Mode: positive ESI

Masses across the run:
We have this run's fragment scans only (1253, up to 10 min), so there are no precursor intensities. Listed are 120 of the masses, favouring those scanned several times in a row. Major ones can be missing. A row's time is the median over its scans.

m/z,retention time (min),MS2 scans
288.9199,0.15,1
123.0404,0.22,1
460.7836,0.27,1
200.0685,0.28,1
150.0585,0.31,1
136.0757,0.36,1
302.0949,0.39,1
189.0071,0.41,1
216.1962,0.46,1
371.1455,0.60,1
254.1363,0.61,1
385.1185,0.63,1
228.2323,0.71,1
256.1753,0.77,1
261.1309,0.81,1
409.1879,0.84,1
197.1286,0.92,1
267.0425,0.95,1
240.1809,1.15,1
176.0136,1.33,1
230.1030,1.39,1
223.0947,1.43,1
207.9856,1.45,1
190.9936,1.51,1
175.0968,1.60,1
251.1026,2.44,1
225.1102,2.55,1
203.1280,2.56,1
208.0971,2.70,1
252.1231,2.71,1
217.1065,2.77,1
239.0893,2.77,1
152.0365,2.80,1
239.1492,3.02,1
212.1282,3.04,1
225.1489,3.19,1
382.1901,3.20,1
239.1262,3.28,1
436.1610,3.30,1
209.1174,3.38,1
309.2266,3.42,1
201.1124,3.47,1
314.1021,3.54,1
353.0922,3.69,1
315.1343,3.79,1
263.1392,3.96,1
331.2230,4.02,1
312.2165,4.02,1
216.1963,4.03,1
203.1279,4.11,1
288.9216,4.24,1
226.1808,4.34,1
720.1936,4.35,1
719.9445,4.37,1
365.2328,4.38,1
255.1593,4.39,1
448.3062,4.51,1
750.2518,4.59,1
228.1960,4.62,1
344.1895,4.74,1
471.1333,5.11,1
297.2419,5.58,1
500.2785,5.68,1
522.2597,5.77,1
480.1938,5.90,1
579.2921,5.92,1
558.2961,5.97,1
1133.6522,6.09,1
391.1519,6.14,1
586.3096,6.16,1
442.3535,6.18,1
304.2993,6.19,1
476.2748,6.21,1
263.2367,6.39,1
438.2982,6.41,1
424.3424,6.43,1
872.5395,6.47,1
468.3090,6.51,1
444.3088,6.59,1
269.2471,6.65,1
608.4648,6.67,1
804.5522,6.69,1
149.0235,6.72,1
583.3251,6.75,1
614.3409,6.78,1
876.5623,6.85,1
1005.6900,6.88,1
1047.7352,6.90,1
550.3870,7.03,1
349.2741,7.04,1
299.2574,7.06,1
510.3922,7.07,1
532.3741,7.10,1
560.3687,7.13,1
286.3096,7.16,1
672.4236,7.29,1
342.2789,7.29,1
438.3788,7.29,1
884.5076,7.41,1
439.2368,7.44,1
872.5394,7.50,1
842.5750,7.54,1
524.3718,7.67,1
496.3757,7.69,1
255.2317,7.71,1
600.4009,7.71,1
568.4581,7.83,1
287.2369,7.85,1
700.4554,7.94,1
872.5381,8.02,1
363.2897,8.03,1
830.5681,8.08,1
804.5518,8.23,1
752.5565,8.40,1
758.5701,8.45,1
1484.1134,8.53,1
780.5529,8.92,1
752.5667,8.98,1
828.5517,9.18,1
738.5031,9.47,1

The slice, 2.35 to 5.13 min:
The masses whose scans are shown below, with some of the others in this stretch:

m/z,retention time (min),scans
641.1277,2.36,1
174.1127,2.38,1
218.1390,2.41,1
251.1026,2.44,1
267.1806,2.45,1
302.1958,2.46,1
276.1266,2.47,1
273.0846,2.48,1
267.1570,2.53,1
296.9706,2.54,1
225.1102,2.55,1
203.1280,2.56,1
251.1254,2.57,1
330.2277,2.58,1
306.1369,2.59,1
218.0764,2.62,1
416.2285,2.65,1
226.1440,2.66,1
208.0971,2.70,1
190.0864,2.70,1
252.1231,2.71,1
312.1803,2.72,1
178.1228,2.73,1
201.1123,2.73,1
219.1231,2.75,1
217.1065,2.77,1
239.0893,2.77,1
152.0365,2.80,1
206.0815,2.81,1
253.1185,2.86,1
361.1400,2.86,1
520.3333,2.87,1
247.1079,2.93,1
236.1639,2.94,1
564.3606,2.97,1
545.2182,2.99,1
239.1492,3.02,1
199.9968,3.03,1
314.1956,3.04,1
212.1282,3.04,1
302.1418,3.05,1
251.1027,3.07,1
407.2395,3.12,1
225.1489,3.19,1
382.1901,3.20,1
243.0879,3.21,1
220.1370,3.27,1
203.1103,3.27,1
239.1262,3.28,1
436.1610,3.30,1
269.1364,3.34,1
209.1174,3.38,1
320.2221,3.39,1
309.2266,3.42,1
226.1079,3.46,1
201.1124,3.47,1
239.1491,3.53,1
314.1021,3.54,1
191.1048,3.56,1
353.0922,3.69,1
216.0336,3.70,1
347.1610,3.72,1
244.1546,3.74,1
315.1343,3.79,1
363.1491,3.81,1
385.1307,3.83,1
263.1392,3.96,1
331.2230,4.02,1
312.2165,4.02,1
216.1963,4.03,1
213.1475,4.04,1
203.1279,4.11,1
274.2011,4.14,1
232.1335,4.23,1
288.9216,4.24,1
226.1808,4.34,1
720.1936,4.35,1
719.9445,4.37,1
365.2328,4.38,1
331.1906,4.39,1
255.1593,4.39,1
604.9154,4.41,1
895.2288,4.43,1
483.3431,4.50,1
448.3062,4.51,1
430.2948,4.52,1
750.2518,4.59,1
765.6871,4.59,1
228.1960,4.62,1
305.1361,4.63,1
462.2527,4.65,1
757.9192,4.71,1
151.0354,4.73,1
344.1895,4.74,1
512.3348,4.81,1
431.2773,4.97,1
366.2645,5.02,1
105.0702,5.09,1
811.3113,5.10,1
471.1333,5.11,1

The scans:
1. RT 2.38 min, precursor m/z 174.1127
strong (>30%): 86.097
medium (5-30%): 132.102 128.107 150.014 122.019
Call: C8H16NO3+; most likely C8H15NO3 as [M+H]+. No structure assigned. Class: Carboxylic acids and derivatives.
Peak assignments: 86.097 C5H12N+ loss of C3H4O3; 128.107 C7H14NO+ loss of CH2O2; 132.102 C6H14NO2+ loss of C2H2O
Chance of each structure for C8H15NO3 [M+H]+: 19% N-acetyl-l-leucine, CC(=O)NC(CC(C)C)C(=O)O; 12% N-Acetyl-allo-isoleucine, CCC(C)C(NC(C)=O)C(=O)O; 10% N-acetyl-d-norleucine, CCCCC(NC(C)=O)C(=O)O; 59% something else

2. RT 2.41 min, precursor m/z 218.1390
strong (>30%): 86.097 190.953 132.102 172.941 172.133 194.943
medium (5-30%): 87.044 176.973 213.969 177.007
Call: Ion formula C10H20NO4+; adduct and structure open. Class: Carboxylic acids and derivatives.
Peak assignments: 86.097 C5H12N+; 87.044 C4H7O2+; 132.102 C6H14NO2+ loss of C4H6O2; 172.133 C9H18NO2+ loss of CH2O2

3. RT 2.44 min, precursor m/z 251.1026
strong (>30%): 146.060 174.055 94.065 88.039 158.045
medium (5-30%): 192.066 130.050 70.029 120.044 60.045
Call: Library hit: C(C)(=O)NC(CC(=O)c1ccccc1N)C(=O)O; C12H14N2O4; [M+H]+.
Peak assignments: 60.045 C2H6NO+; 70.029 C3H4NO+; 88.039 C3H6NO2+; 94.065 C6H8N+ (piece *c1ccccc1N); 120.044 C7H6NO+ (piece *C(=O)c1ccccc1N); 130.050 C5H8NO3+ (piece *CC(NC(C)=O)C(=O)O); 146.060 C9H8NO+; 158.045 C6H8NO4+ (piece *C(=O)CC(NC(C)=O)C(=O)O); 174.055 C10H8NO2+ loss of C2H7NO2; 192.066 C10H10NO3+ (piece *C(CC(=O)c1ccccc1N)C(=O)O)

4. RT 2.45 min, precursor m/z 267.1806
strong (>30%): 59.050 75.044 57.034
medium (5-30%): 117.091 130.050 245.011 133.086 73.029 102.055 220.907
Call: C12H27O6+; most likely C12H26O6 as [M+H]+. No structure assigned.
Peak assignments: 57.034 C3H5O+; 59.050 C3H7O+; 73.029 C3H5O2+; 75.044 C3H7O2+; 117.091 C6H13O2+; 133.086 C6H13O3+
Chance of each structure for C12H26O6 [M+H]+: 12% CC(CO)OCC(C)OCC(C)OCC(O)CO; 9% 3-[2-[2-(2-hydroxypropoxy)propoxy]propoxy]propane-1,2-diol, CC(O)COC(C)COC(C)COCC(O)CO; 4% OCCCOCCCOCCCOCC(O)CO (in silico); 75% something else

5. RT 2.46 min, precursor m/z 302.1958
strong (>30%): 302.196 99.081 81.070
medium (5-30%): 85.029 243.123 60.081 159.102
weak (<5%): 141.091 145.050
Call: C15H28NO5+; most likely C15H27NO5 as [M+H]+. No structure assigned.
Peak assignments: 60.081 C3H10N+; 81.070 C6H9+; 85.029 C4H5O2+; 99.081 C6H11O+; 141.091 C8H13O2+; 145.050 C6H9O4+; 159.102 C8H15O3+; 243.123 C12H19O5+ loss of C3H9N; 302.196 C15H28NO5+ (precursor)
Chance of each structure for C15H27NO5 [M+H]+: 12% CC1CCCC(CC(=O)OC(CC(=O)[O-])C[N+](C)(C)C)O1 (in silico); 3% CCC1CCC(CC(=O)OC(CC(=O)[O-])C[N+](C)(C)C)O1 (in silico); 85% something else

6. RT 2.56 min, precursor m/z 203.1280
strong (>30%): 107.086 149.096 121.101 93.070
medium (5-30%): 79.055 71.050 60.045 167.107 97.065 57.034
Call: C10H19O4+; most likely C10H18O4 as [M+H]+. No structure assigned.
Peak assignments: 57.034 C3H5O+; 71.050 C4H7O+; 79.055 C6H7+; 93.070 C7H9+; 97.065 C6H9O+; 107.086 C8H11+; 121.101 C9H13+; 149.096 C10H13O+ loss of 3 H2O; 167.107 C10H15O2+ loss of 2 H2O

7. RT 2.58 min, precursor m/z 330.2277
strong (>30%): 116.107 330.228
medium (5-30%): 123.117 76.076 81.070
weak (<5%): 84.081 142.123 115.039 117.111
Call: C17H32NO5+; most likely C17H31NO5 as [M+H]+. No structure assigned. Class: Fatty Acyls.
Peak assignments: 76.076 C3H10NO+; 81.070 C6H9+; 84.081 C5H10N+; 116.107 C6H14NO+; 123.117 C9H15+; 142.123 C8H16NO+; 330.228 C17H32NO5+ (precursor)
Chance of each structure for C17H31NO5 [M+H]+: 9% COCCN1C(C)(C)CC(OC(=O)CCCC(=O)O)CC1(C)C (in silico); 6% COCCN1C(C)(C)CC(OC(=O)CCC(=O)OC)CC1(C)C (in silico); 85% something else

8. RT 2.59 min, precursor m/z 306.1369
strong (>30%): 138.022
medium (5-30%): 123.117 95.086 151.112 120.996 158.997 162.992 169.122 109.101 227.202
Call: Ion formula C13H24NO5S+; adduct and structure open.
Peak assignments: 95.086 C7H11+; 109.101 C8H13+; 120.996 C3H5O3S+; 123.117 C9H15+; 138.022 C3H8NO3S+; 151.112 C10H15O+; 169.122 C10H17O2+

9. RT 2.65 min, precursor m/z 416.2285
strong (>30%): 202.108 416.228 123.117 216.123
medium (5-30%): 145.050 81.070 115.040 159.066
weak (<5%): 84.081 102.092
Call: C20H34NO8+; most likely C20H33NO8 as [M+H]+. No structure assigned.
Peak assignments: 81.070 C6H9+; 115.040 C5H7O3+; 123.117 C9H15+; 145.050 C6H9O4+; 159.066 C7H11O4+; 202.108 C9H16NO4+; 216.123 C10H18NO4+; 416.228 C20H34NO8+ (precursor)

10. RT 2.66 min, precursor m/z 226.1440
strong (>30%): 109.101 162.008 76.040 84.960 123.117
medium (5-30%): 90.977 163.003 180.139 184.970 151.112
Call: Ion formula C12H20NO3+; adduct and structure open. Class: Carboxylic acids and derivatives.
Peak assignments: 76.040 C2H6NO2+; 109.101 C8H13+; 123.117 C9H15+; 151.112 C10H15O+ loss of C2H5NO2; 180.139 C11H18NO+ loss of CH2O2

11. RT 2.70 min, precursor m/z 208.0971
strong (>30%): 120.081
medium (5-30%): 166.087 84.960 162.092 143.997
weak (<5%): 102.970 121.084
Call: [M+H]+ of N-acetylphenylalanine (C11H13NO3); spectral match. CC(=O)NC(Cc1ccccc1)C(=O)O. Compound class: Carboxylic acids and derivatives.
Peak assignments: 120.081 C8H10N+ phenylalanine immonium; 162.092 C10H12NO+ loss of CH2O2; 166.087 C9H12NO2+ loss of C2H2O

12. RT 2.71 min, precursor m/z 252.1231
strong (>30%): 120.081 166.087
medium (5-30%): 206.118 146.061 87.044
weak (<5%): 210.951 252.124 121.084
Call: C13H18NO4+; most likely C13H17NO4 as [M+H]+. No structure assigned. Class: Carboxylic acids and derivatives.
Peak assignments: 87.044 C4H7O2+; 120.081 C8H10N+; 146.061 C9H8NO+; 166.087 C9H12NO2+ loss of C4H6O2; 206.118 C12H16NO2+ loss of CH2O2; 252.124 C13H18NO4+ (precursor)

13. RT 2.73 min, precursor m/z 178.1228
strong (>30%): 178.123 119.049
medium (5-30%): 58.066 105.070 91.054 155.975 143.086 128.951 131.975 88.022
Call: C11H16NO+; most likely C11H15NO as [M+H]+. No structure assigned.
Peak assignments: 58.066 C3H8N+; 91.054 C7H7+ loss of C4H9NO; 105.070 C8H9+ loss of C3H7NO; 119.049 C8H7O+ loss of C3H9N; 143.086 C11H11+ loss of H2O + NH3; 178.123 C11H16NO+ (precursor)

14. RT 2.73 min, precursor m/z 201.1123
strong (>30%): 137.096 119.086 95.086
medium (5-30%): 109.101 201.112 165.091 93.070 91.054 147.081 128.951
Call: Ion formula C10H17O4+; adduct and structure open. Possibly formed in the source.
Peak assignments: 91.054 C7H7+; 93.070 C7H9+; 95.086 C7H11+; 109.101 C8H13+ loss of C2H4O4; 119.086 C9H11+; 137.096 C9H13O+ loss of CH2O2 + H2O; 147.081 C10H11O+ loss of 3 H2O; 165.091 C10H13O2+ loss of 2 H2O; 201.112 C10H17O4+ (precursor)

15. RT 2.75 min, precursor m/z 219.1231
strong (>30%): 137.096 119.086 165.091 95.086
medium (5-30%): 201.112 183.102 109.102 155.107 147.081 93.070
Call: [M+H]+ of C10H18O5; a weak lead is 4-hydroxydecanedioic acid, O=C(O)CCCCCC(O)CCC(=O)O or something close to it. Class: Hydroxy acids and derivatives.
Peak assignments: 93.070 C7H9+; 95.086 C7H11+; 109.102 C8H13+; 119.086 C9H11+; 137.096 C9H13O+; 147.081 C10H11O+; 155.107 C9H15O2+ loss of CH2O2 + H2O; 165.091 C10H13O2+ loss of 3 H2O; 183.102 C10H15O3+ loss of 2 H2O; 201.112 C10H17O4+ loss of H2O

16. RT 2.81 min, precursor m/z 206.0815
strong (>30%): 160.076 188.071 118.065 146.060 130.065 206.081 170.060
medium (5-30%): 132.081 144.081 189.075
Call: Indolelactic acid, C11H11NO3, [M+H]+, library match (level 2). SMILES O=C(O)C(O)Cc1c[nH]c2ccccc12. Class: Organoheterocyclic compounds > Indoles and derivatives.
Peak assignments: 118.065 C8H8N+ (piece *c1c[nH]c2ccccc12); 130.065 C9H8N+ indolylmethyl (quinolinium); 132.081 C9H10N+ (piece *Cc1c[nH]c2ccccc12); 144.081 C10H10N+ loss of CH2O3; 146.060 C9H8NO+ loss of C2H4O2; 160.076 C10H10NO+ loss of CH2O2; 170.060 C11H8NO+ loss of 2 H2O; 188.071 C11H10NO2+ loss of H2O; 206.081 C11H12NO3+ (precursor)

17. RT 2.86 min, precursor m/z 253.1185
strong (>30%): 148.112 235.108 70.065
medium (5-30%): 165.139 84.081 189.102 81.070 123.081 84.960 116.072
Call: Ion formula probably C12H17N2O4+.
Peak assignments: 70.065 C4H8N+; 81.070 C6H9+; 84.081 C5H10N+; 116.072 C5H10NO2+; 123.081 C8H11O+; 148.112 C10H14N+; 165.139 C10H17N2+ loss of C2O4; 189.102 C11H13N2O+ loss of CH2O2 + H2O; 235.108 C12H15N2O3+ loss of H2O
Chance of each structure for C12H16N2O4 [M+H]+: 8% 4-[[(4S)-4-amino-4-carboxybutyl]amino]benzoic acid, NC(CCCNc1ccc(C(=O)O)cc1)C(=O)O; 4% 3-ethyl-2,5-pyrazinedipropanoic acid, CCc1nc(CCC(=O)O)cnc1CCC(=O)O; 88% something else

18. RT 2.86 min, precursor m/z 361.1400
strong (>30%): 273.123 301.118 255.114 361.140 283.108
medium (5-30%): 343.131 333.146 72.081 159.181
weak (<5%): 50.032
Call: C18H21N2O6+; most likely C18H20N2O6 as [M+H]+. No structure assigned.
Peak assignments: 72.081 C4H10N+; 255.114 C15H15N2O2+; 273.123 C15H17N2O3+ loss of C3H4O3; 283.108 C16H15N2O3+ loss of C2H6O3; 301.118 C16H17N2O4+ loss of C2H4O2; 333.146 C17H21N2O5+ loss of CO; 343.131 C18H19N2O5+ loss of H2O; 361.140 C18H21N2O6+ (precursor)
Chance of each structure for C18H20N2O6 [M+H]+: 9% CC1=C(CCC(=O)O)C(=Cc2[nH]c(C=O)c(C)c2CCC(=O)O)NC1=O (in silico); 3% Cc1c(-c2[nH]c(C=O)c(CCC(=O)O)c2C)[nH]c(C=O)c1CCC(=O)O (in silico); 3% Cc1c(C=O)[nH]c(-c2[nH]c(C=O)c(C)c2CCC(=O)O)c1CCC(=O)O (in silico); 85% something else

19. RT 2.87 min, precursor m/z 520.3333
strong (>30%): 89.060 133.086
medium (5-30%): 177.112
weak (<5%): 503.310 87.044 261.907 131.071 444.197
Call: [M+NH4]+, C22H46O12, O(CCOCCO)CCOCCOCCOCCOCCOCCOCCOCCOCCO, undecaethylene glycol [level 2]. Compound class: Organooxygen compounds.
Peak assignments: 87.044 C4H7O2+; 89.060 C4H9O2+ (piece *CCOCCO); 131.071 C6H11O3+; 133.086 C6H13O3+ (piece *CCOCCOCCO); 177.112 C8H17O4+ (piece *CCOCCOCCOCCO)

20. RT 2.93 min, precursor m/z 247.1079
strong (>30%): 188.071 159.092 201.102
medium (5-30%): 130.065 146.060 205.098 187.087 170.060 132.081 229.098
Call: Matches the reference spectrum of N-Acetyltryptophan. Formula C13H14N2O3, ion [M+H]+, structure CC(=O)NC(Cc1c[nH]c2ccccc12)C(=O)O. Compound class: Carboxylic acids and derivatives.
Peak assignments: 130.065 C9H8N+ indolylmethyl (quinolinium); 132.081 C9H10N+ (piece *Cc1c[nH]c2ccccc12); 146.060 C9H8NO+; 159.092 C10H11N2+ tryptophan immonium; 170.060 C11H8NO+ loss of C2H7NO2; 187.087 C11H11N2O+ loss of C2H4O2; 188.071 C11H10NO2+ (piece *C(Cc1c[nH]c2ccccc12)C(=O)O); 201.102 C12H13N2O+ loss of CH2O2; 205.098 C11H13N2O2+ loss of C2H2O; 229.098 C13H13N2O2+ loss of H2O

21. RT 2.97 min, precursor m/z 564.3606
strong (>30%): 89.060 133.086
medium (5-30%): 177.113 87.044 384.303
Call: Best structure, with high confidence: dodecaethylene glycol, OCCOCCOCCOCCOCCOCCOCCOCCOCCOCCOCCOCCO (C24H50O13, [M+NH4]+). Class: Organooxygen compounds.
Peak assignments: 87.044 C4H7O2+; 89.060 C4H9O2+ (piece *CCOCCO); 133.086 C6H13O3+ (piece *CCOCCOCCO); 177.113 C8H17O4+ (piece *CCOCCOCCOCCO)
Chance of each structure for C24H50O13 [M+NH4]+: 97% dodecaethylene glycol, OCCOCCOCCOCCOCCOCCOCCOCCOCCOCCOCCOCCO; 3% something else

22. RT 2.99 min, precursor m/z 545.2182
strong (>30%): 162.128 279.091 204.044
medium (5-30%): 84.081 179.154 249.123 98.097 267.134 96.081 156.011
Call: Low-mass fragments fit 162.128 C11H16N+, 98.097 C6H12N+, 96.081 C6H10N+, 84.081 C5H10N+. Commonly read as 84.081 (lysine or pipecolate immonium), though other structures fit. No confident formula. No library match.

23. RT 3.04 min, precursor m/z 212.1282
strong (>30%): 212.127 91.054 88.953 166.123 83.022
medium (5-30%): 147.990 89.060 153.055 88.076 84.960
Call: Precursor loses CH2O2 to 166.123, C3H9N to 153.055. Low-mass fragments fit 153.055 C8H9O3+, 91.054 C7H7+, 89.060 C4H9O2+, 88.076 C4H10NO+. Commonly read as 91.054 (benzyl or tropylium), 89.060 (polyethylene glycol unit), though other structures fit. No confident formula. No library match.

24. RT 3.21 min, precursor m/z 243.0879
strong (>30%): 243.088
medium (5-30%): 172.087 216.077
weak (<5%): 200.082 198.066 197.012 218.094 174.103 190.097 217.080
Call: Putatively lumichrome (C12H10N4O2, [M+H]+): Cc1cc2nc3nc(O)nc(O)c3nc2cc1C. Belongs to Pteridines and derivatives.
Peak assignments: 172.087 C10H10N3+ loss of C2HNO2; 198.066 C11H8N3O+ loss of CH3NO; 200.082 C11H10N3O+ loss of HNCO; 216.077 C11H10N3O2+ loss of HCN; 243.088 C12H11N4O2+ (precursor)

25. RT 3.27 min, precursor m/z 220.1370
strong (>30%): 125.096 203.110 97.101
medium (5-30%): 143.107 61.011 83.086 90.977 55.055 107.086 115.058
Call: Ion formula C10H22NO2S+; adduct and structure open. Class: Lactones.
Peak assignments: 55.055 C4H7+; 61.011 C2H5S+; 83.086 C6H11+; 97.101 C7H13+; 107.086 C8H11+; 115.058 C6H11S+; 125.096 C8H13O+; 143.107 C8H15O2+ loss of C2H7NS; 203.110 C10H19O2S+ loss of NH3

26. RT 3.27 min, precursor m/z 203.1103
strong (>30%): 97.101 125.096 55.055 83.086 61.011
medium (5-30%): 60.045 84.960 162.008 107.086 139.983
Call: Ion formula C10H19O2S+; adduct and structure open.
Peak assignments: 55.055 C4H7+; 61.011 C2H5S+; 83.086 C6H11+; 97.101 C7H13+; 107.086 C8H11+; 125.096 C8H13O+ loss of C2H6OS

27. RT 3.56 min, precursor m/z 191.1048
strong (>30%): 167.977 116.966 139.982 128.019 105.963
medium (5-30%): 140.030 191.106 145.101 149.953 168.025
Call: Low-mass fragments fit 145.101 C11H13+. No confident formula. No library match.

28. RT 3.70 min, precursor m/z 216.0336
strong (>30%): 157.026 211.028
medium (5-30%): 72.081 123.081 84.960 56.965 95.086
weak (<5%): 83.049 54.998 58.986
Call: No confident formula. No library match.

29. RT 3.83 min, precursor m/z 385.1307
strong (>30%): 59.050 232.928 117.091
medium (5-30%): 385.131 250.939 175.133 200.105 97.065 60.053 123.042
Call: Ion formula probably C17H22N4NaO3S+. Another ion of the same compound would help confirm this.
Peak assignments: 59.050 C3H7O+; 97.065 C6H9O+; 117.091 C6H13O2+; 123.042 C5H8NaO2+; 175.133 C9H19O3+; 200.105 C11H15NNaO+; 385.131 C17H22N4NaO3S+ (precursor)

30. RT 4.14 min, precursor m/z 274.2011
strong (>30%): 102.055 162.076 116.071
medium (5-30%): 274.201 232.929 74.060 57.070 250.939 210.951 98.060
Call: C14H28NO4+; most likely C14H27NO4 as [M+H]+. No structure assigned. Class: Carboxylic acids and derivatives.
Peak assignments: 57.070 C4H9+; 74.060 C3H8NO+; 98.060 C5H8NO+; 102.055 C4H8NO2+; 116.071 C5H10NO2+; 162.076 C6H12NO4+; 274.201 C14H28NO4+ (precursor)

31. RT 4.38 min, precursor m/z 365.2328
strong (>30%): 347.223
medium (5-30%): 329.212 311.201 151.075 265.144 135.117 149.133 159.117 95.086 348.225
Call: Ion formula C21H33O5+; adduct and structure open.
Peak assignments: 95.086 C7H11+; 135.117 C10H15+; 149.133 C11H17+; 151.075 C9H11O2+; 159.117 C12H15+; 265.144 C15H21O4+; 311.201 C21H27O2+ loss of 3 H2O; 329.212 C21H29O3+ loss of 2 H2O; 347.223 C21H31O4+ loss of H2O

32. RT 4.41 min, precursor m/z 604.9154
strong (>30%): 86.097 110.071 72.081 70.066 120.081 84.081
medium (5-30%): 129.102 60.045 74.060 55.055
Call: Low-mass fragments fit 129.102 C6H13N2O+, 120.081 C8H10N+, 110.071 C5H8N3+, 86.097 C5H12N+, 84.081 C5H10N+, 74.060 C3H8NO+, 72.081 C4H10N+, 70.066 C4H8N+, 60.045 C2H6NO+, 55.055 C4H7+. Commonly read as 120.081 (phenylalanine immonium), 110.071 (histidine immonium), 86.097 (leucine or isoleucine immonium), though other structures fit. No confident formula. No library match.

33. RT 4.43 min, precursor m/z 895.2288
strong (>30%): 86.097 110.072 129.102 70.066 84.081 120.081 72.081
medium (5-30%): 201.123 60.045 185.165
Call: Low-mass fragments fit 129.102 C6H13N2O+, 120.081 C8H10N+, 110.072 C5H8N3+, 86.097 C5H12N+, 84.081 C5H10N+, 72.081 C4H10N+, 70.066 C4H8N+, 60.045 C2H6NO+. Commonly read as 120.081 (phenylalanine immonium), 110.072 (histidine immonium), 86.097 (leucine or isoleucine immonium), though other structures fit. No confident formula. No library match.

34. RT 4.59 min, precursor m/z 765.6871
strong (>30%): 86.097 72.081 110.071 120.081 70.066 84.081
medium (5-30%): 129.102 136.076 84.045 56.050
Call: Low-mass fragments fit 136.076 C8H10NO+, 129.102 C6H13N2O+, 120.081 C8H10N+, 110.071 C5H8N3+, 86.097 C5H12N+, 84.081 C5H10N+, 84.045 C4H6NO+, 72.081 C4H10N+, 70.066 C4H8N+, 56.050 C3H6N+. Commonly read as 136.076 (tyrosine immonium), 120.081 (phenylalanine immonium), 110.071 (histidine immonium), though other structures fit. No confident formula. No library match.

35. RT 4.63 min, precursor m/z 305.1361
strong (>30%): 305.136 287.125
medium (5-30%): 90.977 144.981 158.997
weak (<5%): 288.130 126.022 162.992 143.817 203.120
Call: Ion formula C15H22NaO5+; adduct and structure open. Another ion of the same compound would help confirm this.
Peak assignments: 287.125 C15H20NaO4+ loss of H2O; 305.136 C15H22NaO5+ (precursor)

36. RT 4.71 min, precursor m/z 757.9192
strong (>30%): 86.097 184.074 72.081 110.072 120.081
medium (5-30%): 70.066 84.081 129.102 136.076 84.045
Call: Low-mass fragments fit 136.076 C8H10NO+, 129.102 C6H13N2O+, 120.081 C8H10N+, 110.072 C5H8N3+, 86.097 C5H12N+, 84.081 C5H10N+, 84.045 C4H6NO+, 72.081 C4H10N+, 70.066 C4H8N+. Commonly read as 136.076 (tyrosine immonium), 120.081 (phenylalanine immonium), 110.072 (histidine immonium), though other structures fit. No confident formula. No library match.

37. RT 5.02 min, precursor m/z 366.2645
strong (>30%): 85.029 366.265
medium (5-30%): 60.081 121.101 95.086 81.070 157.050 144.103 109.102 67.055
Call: Ion formula C21H36NO4+; adduct and structure open. Class: Fatty Acyls.
Peak assignments: 60.081 C3H10N+; 67.055 C5H7+; 81.070 C6H9+; 85.029 C4H5O2+; 95.086 C7H11+; 109.102 C8H13+; 121.101 C9H13+; 144.103 C7H14NO2+; 157.050 C7H9O4+; 366.265 C21H36NO4+ (precursor)

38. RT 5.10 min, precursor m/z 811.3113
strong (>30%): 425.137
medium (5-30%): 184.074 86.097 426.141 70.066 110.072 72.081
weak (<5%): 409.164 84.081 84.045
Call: Low-mass fragments fit 86.097 C5H12N+, 72.081 C4H10N+, 70.066 C4H8N+. No confident formula. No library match.

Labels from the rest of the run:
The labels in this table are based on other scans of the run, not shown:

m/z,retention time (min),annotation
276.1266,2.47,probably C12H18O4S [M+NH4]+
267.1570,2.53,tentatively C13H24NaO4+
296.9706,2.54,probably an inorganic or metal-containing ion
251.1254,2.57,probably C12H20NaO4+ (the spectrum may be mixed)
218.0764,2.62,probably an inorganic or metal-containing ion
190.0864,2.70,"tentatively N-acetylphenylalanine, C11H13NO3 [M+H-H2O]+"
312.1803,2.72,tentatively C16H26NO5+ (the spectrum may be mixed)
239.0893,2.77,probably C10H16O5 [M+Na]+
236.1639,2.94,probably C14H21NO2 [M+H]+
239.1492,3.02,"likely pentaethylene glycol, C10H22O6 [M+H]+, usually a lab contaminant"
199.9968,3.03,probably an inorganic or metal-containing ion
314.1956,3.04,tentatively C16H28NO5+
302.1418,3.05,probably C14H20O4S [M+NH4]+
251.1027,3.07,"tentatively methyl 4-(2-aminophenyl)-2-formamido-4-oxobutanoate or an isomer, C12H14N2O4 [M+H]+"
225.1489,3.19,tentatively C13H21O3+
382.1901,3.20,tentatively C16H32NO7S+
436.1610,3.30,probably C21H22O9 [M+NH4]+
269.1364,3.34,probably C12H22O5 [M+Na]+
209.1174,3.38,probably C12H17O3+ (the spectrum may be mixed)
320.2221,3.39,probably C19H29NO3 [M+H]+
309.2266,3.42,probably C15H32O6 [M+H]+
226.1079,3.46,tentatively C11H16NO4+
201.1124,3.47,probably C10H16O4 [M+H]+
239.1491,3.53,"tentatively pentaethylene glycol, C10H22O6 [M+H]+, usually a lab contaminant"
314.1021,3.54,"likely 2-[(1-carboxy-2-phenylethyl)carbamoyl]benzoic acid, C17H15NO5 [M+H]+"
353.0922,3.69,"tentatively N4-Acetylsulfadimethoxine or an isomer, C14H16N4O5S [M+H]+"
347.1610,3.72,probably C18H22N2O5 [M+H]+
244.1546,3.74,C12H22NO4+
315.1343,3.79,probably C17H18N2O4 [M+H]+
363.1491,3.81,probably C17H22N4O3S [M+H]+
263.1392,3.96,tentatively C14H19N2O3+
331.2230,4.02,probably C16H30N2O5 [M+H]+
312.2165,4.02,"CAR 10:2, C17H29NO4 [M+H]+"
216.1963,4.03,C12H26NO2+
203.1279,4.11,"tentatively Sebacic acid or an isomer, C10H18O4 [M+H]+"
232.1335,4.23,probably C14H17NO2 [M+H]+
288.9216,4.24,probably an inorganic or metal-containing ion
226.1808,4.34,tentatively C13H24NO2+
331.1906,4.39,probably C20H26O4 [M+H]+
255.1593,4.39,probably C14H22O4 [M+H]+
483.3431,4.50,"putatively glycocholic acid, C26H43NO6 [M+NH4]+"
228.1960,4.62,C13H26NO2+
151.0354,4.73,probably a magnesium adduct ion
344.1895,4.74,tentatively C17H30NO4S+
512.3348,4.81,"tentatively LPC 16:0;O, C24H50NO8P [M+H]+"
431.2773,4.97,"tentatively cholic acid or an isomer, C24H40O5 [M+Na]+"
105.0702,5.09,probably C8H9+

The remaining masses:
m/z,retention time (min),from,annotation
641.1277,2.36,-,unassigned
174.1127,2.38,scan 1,probably C8H15NO3 [M+H]+
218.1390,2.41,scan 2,C10H20NO4+
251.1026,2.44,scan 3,"putatively CC(=O)NC(CC(=O)c1ccccc1N)C(=O)O, C12H14N2O4 [M+H]+"
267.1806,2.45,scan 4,probably C12H26O6 [M+H]+
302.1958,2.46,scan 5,probably C15H27NO5 [M+H]+
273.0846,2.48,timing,probably [M+Na]+ of the molecule that gives 251.1026 (putatively CC(=O)NC(CC(=O)c1ccccc1N)C(=O)O)
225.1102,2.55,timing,probably [M+Na]+ of the molecule that gives 203.1280 (C10H18O4)
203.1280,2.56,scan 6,probably C10H18O4 [M+H]+
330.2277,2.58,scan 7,probably C17H31NO5 [M+H]+
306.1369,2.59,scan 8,C13H24NO5S+
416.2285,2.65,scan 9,probably C20H33NO8 [M+H]+
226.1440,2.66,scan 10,C12H20NO3+
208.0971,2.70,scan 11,"putatively N-acetylphenylalanine, C11H13NO3 [M+H]+"
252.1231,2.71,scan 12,probably C13H17NO4 [M+H]+
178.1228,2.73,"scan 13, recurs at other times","probably C11H15NO [M+H]+ (perhaps background, or a peak's tail)"
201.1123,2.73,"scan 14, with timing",probably [M+H-H2O]+ of the molecule that gives 219.1231 (tentatively 4-hydroxydecanedioic acid or an isomer)
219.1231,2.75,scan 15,"tentatively 4-hydroxydecanedioic acid or an isomer, C10H18O5 [M+H]+"
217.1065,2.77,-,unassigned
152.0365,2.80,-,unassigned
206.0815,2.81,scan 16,"putatively Indolelactic acid, C11H11NO3 [M+H]+"
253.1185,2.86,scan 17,tentatively C12H17N2O4+
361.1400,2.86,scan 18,probably C18H20N2O6 [M+H]+
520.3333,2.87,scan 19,"putatively undecaethylene glycol, C22H46O12 [M+NH4]+, usually a lab contaminant"
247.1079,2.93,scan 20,"putatively N-Acetyltryptophan, C13H14N2O3 [M+H]+"
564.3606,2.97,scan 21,"dodecaethylene glycol, C24H50O13 [M+NH4]+, usually a lab contaminant"
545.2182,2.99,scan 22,unassigned
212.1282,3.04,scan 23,unassigned
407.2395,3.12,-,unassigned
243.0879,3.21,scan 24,"putatively lumichrome, C12H10N4O2 [M+H]+"
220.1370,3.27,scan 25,C10H22NO2S+
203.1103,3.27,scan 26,C10H19O2S+
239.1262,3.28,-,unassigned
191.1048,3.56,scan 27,unassigned
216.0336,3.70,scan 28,unassigned
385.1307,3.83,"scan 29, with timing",probably [M+Na]+ of the molecule that gives 363.1491 (C17H22N4O3S)
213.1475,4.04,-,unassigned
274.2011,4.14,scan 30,probably C14H27NO4 [M+H]+
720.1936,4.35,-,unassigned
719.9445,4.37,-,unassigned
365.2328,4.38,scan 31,C21H33O5+
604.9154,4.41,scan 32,unassigned
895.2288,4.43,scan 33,unassigned
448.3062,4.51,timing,probably [M+H-H2O]+ of the molecule that gives 483.3431 (putatively glycocholic acid)
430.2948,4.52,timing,probably [M+H-2H2O]+ of the molecule that gives 483.3431 (putatively glycocholic acid)
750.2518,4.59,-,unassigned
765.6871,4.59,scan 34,unassigned
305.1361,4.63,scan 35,probably C15H22NaO5+
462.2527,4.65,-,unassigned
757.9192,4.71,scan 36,unassigned
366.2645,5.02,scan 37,C21H36NO4+
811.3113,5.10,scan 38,unassigned
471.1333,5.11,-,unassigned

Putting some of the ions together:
- At 2.44 min, 2 masses probably come from one molecule, putatively CC(=O)NC(CC(=O)c1ccccc1N)C(=O)O (C12H14N2O4): 251.1026 [M+H]+ and 273.0846 [M+Na]+.
- At 2.56 min, 2 masses probably come from one molecule, C10H18O4: 203.1280 [M+H]+ and 225.1102 [M+Na]+.
- At 2.75 min, 2 masses probably come from one molecule, tentatively 4-hydroxydecanedioic acid or an isomer (C10H18O5): 219.1231 [M+H]+ and 201.1123 [M+H-H2O]+.
- At 3.81 min, 2 masses probably come from one molecule, C17H22N4O3S: 363.1491 [M+H]+ and 385.1307 [M+Na]+.
- At 4.50 min, 3 masses probably come from one molecule, putatively glycocholic acid (C26H43NO6): 483.3431 [M+NH4]+, 448.3062 [M+H-H2O]+ and 430.2948 [M+H-2H2O]+.